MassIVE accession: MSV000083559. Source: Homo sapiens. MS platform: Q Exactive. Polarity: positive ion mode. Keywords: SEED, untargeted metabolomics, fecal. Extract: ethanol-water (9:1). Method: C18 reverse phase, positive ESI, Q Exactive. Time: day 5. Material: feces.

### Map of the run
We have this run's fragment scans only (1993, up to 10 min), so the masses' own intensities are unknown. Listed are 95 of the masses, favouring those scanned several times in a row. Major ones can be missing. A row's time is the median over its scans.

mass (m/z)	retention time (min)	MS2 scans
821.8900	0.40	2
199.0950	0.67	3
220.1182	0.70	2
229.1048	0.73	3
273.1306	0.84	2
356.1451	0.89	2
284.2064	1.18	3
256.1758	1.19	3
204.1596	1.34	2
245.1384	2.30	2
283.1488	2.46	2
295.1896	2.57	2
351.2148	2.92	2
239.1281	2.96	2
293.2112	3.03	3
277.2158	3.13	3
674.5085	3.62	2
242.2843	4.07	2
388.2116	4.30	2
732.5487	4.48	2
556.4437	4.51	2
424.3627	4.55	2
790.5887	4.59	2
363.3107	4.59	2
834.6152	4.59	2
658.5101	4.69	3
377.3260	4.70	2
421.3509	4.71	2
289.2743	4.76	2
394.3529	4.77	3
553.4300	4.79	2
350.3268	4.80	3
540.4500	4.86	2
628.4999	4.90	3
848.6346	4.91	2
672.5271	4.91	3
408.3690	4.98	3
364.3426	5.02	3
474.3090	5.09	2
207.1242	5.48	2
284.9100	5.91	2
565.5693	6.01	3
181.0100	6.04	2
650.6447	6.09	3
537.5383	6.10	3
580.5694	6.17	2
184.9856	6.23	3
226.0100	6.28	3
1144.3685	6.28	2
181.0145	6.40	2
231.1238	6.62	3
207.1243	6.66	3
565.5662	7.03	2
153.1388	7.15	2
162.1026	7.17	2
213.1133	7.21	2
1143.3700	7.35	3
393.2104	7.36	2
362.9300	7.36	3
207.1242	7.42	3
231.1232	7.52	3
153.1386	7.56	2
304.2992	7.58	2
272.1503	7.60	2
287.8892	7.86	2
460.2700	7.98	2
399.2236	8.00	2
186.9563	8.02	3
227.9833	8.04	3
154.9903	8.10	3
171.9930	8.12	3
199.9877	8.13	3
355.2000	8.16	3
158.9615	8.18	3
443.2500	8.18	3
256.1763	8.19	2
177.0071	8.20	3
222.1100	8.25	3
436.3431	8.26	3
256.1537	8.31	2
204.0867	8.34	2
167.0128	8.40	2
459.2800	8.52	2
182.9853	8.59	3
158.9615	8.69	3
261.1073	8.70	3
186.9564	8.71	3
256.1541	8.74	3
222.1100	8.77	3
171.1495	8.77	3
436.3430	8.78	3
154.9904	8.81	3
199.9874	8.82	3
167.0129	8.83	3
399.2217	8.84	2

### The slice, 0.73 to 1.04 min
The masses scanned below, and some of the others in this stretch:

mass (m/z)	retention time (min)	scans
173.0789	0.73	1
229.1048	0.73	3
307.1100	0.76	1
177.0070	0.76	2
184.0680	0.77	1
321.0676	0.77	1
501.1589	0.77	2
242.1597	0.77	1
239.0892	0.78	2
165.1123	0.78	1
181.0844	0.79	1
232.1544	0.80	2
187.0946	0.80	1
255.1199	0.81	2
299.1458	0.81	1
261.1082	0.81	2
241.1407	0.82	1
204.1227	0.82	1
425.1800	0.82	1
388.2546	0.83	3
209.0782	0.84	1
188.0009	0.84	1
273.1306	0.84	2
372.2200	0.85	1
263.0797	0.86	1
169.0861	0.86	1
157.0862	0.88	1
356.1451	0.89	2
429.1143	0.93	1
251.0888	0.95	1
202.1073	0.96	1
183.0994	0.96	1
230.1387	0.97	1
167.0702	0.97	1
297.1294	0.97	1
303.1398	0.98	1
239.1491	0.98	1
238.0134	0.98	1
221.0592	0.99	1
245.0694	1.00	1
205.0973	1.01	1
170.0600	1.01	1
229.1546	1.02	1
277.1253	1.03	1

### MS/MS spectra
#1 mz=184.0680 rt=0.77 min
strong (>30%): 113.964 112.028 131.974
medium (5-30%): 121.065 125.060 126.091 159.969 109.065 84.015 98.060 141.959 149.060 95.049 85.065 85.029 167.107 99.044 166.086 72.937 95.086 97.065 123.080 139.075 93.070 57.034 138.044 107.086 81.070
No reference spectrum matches. Formula: undetermined. By mass alone: 107.086 C8H11+, 85.029 C4H5O2+, 57.034 C3H5O+.

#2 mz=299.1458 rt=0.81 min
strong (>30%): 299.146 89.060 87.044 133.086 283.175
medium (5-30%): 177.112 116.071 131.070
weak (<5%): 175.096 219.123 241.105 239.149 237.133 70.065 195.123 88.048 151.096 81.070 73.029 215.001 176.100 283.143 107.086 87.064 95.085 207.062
Best ion formula, uncertain: C13H24NaO6+. This scan alone may not settle the call. Estimated probability 0.74.
Annotated peaks: 87.044: C4H7O2+ | 89.060: C4H9O2+ | 131.070: C6H11O3+ | 133.086: C6H13O3+ | 175.096: C8H15O4+ | 177.112: C8H17O4+ | 219.123: C10H19O5+ (loss of C3H5NaO) | 241.105: C10H18NaO5+ (loss of C3H6O) | 299.146: precursor

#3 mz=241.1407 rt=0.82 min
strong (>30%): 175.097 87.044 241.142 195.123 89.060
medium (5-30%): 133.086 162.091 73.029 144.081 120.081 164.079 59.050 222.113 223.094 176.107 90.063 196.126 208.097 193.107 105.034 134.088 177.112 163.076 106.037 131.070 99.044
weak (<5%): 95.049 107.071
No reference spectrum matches. Formula: undetermined. By mass alone: 144.081 C10H10N+, 120.081 C8H10N+, 89.060 C4H9O2+, 87.044 C4H7O2+, 73.029 C3H5O2+, 59.050 C3H7O+. Possible markers: 89.060 (polyethylene glycol unit).

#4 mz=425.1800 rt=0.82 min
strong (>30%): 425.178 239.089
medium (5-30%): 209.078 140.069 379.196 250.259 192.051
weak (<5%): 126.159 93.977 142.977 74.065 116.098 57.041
Best ion formula, uncertain: C19H30NaO9+. This ion alone may not settle the call. Estimated probability 0.75.
Annotated peaks: 209.078: C9H14NaO4+ | 239.089: C10H16NaO5+ | 425.178: precursor

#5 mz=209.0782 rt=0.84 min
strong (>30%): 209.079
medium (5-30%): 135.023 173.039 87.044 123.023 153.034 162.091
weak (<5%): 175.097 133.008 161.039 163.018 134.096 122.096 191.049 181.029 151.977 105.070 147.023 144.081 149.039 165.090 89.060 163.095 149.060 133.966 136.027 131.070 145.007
Composition C9H14NaO4+; not identified further. This ion alone may not settle the call.

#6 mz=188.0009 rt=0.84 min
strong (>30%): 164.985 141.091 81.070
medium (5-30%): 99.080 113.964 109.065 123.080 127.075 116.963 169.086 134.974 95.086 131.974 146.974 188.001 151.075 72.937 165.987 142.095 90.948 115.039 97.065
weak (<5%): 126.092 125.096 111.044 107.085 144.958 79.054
Likely iron adduct ion: FeC5H10NO3+. Estimated probability 0.85.

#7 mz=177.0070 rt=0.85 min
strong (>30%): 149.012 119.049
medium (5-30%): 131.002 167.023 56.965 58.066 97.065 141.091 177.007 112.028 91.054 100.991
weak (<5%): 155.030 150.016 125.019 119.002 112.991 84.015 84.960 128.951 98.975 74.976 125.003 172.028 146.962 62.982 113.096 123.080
Likely calcium adduct ion: CaC4H9O5+. Estimated probability 0.87.

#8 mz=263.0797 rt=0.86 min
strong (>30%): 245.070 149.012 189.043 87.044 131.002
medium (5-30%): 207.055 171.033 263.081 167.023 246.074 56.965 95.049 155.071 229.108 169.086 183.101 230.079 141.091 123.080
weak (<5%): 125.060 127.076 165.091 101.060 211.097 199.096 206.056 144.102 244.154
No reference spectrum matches. Ranked ion formulas (unconfirmed): C10H16ClN2O4+ 0.24. Neutral losses: H2O to 245.070. By mass alone: 155.071 C8H11O3+, 87.044 C4H7O2+.

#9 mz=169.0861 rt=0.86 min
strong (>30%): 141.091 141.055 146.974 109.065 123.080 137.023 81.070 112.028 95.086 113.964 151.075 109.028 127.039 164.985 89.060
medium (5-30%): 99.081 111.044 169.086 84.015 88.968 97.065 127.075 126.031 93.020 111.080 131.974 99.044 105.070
Likely formula C9H12O3 ([M+H]+, ion C9H13O3+). Estimated probability 0.78.
Annotated peaks: 81.070: C6H9+ (loss of C3H4O3) | 89.060: C4H9O2+ (loss of C5H4O) | 95.086: C7H11+ (loss of C2H2O3) | 97.065: C6H9O+ (loss of C3H4O2) | 99.044: C5H7O2+ (loss of C4H6O) | 99.081: C6H11O+ (loss of C3H2O2) | 105.070: C8H9+ (loss of CH2O2 + H2O) | 109.028: C6H5O2+ (loss of C3H8O) | 109.065: C7H9O+ (loss of C2H4O2) | 111.044: C6H7O2+ (loss of C3H6O) | 111.080: C7H11O+ (loss of C2H2O2) | 123.080: C8H11O+ (loss of CH2O2) | 126.031: C6H6O3+• | 127.039: C6H7O3+ (loss of C3H6) | 127.075: C7H11O2+ (loss of C2H2O) | 141.055: C7H9O3+ (loss of C2H4) | 141.091: C8H13O2+ (loss of CO) | 151.075: C9H11O2+ (loss of H2O) | 169.086: precursor
Possible structures for C9H12O3 [M+H]+ (probability): 10% methylhexahydrophthalic anhydride, CC12CCCCC1C(=O)OC2=O | 10% Salinilactone F, CCCC(=O)C12CC1COC2=O | 8% CC12CCC(=O)C1CC(=O)OC2 | 72% something else

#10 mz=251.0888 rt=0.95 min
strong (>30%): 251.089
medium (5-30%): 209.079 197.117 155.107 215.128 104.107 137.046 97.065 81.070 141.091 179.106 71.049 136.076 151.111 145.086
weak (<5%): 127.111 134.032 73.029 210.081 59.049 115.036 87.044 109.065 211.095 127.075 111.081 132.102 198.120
Best ion formula, uncertain: C11H16NaO5+. This ion alone may not settle the call. Estimated probability 0.72.
Annotated peaks: 59.049: C3H7O+ | 71.049: C4H7O+ | 73.029: C3H5O2+ | 81.070: C6H9+ | 87.044: C4H7O2+ | 97.065: C6H9O+ | 109.065: C7H9O+ | 111.081: C7H11O+ | 115.036: C3H8NaO3+ | 127.075: C7H11O2+ | 127.111: C8H15O+ | 141.091: C8H13O2+ | 145.086: C7H13O3+ | 155.107: C9H15O2+ (loss of C2HNaO3) | 209.079: C9H14NaO4+ (loss of C2H2O) | 251.089: precursor

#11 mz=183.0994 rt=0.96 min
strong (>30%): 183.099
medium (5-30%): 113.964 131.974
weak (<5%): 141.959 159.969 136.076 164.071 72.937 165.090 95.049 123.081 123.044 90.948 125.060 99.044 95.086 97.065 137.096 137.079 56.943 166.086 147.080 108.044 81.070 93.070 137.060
Composition C6H11N6O+; not identified further. This scan alone may not settle the call.

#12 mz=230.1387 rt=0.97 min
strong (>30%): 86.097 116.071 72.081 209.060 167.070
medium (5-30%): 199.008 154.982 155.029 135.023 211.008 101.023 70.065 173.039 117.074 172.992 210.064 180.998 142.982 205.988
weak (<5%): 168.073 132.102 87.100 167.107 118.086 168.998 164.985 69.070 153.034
Likely formula C11H19NO4 ([M+H]+, ion C11H20NO4+). Estimated probability 0.81.
Annotated peaks: 70.065: C4H8N+ | 72.081: C4H10N+ | 86.097: C5H12N+ | 101.023: C4H5O3+ | 116.071: C5H10NO2+ | 118.086: C5H12NO2+ | 132.102: C6H14NO2+ (loss of C5H6O2) | 167.070: C9H11O3+ | 167.107: C10H15O2+ (loss of CH5NO2)

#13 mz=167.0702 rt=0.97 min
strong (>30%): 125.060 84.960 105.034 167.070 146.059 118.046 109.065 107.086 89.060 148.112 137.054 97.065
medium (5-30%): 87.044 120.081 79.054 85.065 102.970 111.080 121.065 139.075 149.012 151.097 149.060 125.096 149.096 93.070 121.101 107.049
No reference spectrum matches. Formula: undetermined. Neutral losses: H2O to 149.060, CO to 139.075, C2H2O to 125.060, CH2O2 to 121.065. By mass alone: 107.086 C8H11+, 93.070 C7H9+, 89.060 C4H9O2+, 87.044 C4H7O2+, 79.054 C6H7+. Possible markers: 89.060 (polyethylene glycol unit).

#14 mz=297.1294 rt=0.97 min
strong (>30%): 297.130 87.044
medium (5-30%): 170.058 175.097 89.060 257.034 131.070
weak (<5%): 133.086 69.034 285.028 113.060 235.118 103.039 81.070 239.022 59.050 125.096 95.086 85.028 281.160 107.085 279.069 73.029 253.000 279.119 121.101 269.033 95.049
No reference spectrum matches. Formula: undetermined. By mass alone: 103.039 C4H7O3+, 89.060 C4H9O2+, 87.044 C4H7O2+, 81.070 C6H9+. Possible markers: 89.060 (polyethylene glycol unit).

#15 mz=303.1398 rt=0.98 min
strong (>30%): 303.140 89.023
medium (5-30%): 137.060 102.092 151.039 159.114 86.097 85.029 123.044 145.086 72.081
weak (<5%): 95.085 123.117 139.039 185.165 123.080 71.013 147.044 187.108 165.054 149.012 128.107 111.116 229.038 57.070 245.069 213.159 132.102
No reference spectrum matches. Formula: undetermined. By mass alone: 123.117 C9H15+, 95.085 C7H11+, 89.023 C3H5O3+, 86.097 C5H12N+, 85.029 C4H5O2+, 72.081 C4H10N+, 71.013 C3H3O2+. Possible markers: 86.097 (leucine or isoleucine immonium).

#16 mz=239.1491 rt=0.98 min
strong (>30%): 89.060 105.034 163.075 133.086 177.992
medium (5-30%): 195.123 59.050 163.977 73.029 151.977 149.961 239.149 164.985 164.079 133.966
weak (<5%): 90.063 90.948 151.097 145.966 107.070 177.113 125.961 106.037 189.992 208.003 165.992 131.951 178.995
Composition C10H23O6+; not identified further. Possibly formed in the source. Estimated probability 0.97.
Annotated peaks: 59.050: C3H7O+ | 73.029: C3H5O2+ | 89.060: C4H9O2+ | 105.034: C7H5O+ | 107.070: C4H11O3+ | 133.086: C6H13O3+ | 151.097: C6H15O4+ (loss of C4H8O2) | 195.123: C8H19O5+ (loss of C2H4O) | 239.149: precursor

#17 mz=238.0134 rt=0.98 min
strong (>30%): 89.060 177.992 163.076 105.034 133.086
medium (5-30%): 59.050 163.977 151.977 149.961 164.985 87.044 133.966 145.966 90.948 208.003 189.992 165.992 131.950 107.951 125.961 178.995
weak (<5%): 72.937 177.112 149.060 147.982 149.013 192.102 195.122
Likely iron adduct ion: FeC6H14O6+. Estimated probability 0.88.

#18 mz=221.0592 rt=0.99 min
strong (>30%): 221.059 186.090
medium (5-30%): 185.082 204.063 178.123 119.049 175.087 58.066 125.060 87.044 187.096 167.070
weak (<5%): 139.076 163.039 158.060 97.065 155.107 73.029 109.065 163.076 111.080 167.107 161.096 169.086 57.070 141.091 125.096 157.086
Likely formula C10H9ClN4 ([M+H]+, ion C10H10ClN4+).

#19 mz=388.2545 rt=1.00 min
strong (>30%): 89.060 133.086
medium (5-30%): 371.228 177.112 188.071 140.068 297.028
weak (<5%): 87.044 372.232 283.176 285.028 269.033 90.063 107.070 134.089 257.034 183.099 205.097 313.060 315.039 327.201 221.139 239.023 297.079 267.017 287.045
Likely Octaethylene glycol, OCCOCCOCCOCCOCCOCCOCCOCCO (C16H34O9, [M+NH4]+). Estimated probability 0.88.
Annotated peaks: 87.044: C4H7O2+ | 89.060: C4H9O2+ (piece *CCOCCO) | 133.086: C6H13O3+ (piece *CCOCCOCCO) | 177.112: C8H17O4+ (piece *CCOCCOCCOCCO) | 371.228: C16H35O9+ (loss of NH3)
Possible structures for C16H34O9 [M+NH4]+ (probability): 88% Octaethylene glycol, OCCOCCOCCOCCOCCOCCOCCOCCO | 12% something else

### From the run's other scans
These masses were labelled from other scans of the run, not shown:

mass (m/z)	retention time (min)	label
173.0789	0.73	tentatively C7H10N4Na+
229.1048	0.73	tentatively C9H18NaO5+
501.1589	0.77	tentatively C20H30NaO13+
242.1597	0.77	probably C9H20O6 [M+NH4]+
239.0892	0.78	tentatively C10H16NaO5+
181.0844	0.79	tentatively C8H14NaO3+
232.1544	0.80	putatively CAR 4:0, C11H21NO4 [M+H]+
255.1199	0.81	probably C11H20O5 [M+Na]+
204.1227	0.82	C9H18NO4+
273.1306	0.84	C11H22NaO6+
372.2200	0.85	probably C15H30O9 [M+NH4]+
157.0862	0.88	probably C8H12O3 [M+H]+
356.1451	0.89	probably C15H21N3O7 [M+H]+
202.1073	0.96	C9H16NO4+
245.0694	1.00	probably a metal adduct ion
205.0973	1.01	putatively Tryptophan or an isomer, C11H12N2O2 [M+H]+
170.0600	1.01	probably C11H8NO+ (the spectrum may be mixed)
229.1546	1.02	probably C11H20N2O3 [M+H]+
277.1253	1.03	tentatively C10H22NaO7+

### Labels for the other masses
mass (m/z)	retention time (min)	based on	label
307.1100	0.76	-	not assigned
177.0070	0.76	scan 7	probably a calcium adduct ion
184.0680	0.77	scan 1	not assigned
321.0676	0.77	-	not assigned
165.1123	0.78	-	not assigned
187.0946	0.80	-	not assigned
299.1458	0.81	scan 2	tentatively C13H24NaO6+
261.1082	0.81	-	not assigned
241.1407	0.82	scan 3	not assigned
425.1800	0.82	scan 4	tentatively C19H30NaO9+
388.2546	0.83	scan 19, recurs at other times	likely Octaethylene glycol, C16H34O9 [M+NH4]+, usually a lab contaminant (perhaps background, or a peak's tail)
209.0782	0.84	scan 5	probably C9H14NaO4+
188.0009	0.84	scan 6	probably an iron adduct ion
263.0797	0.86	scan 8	not assigned
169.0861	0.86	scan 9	probably C9H12O3 [M+H]+
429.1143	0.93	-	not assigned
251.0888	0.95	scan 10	tentatively C11H16NaO5+
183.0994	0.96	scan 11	probably C6H11N6O+
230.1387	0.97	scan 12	probably C11H19NO4 [M+H]+
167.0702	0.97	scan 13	not assigned
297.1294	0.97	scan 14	not assigned
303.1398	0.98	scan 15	not assigned
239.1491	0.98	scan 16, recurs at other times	C10H23O6+ (perhaps background, or a peak's tail)
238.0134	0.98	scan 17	probably an iron adduct ion
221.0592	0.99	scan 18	probably C10H9ClN4 [M+H]+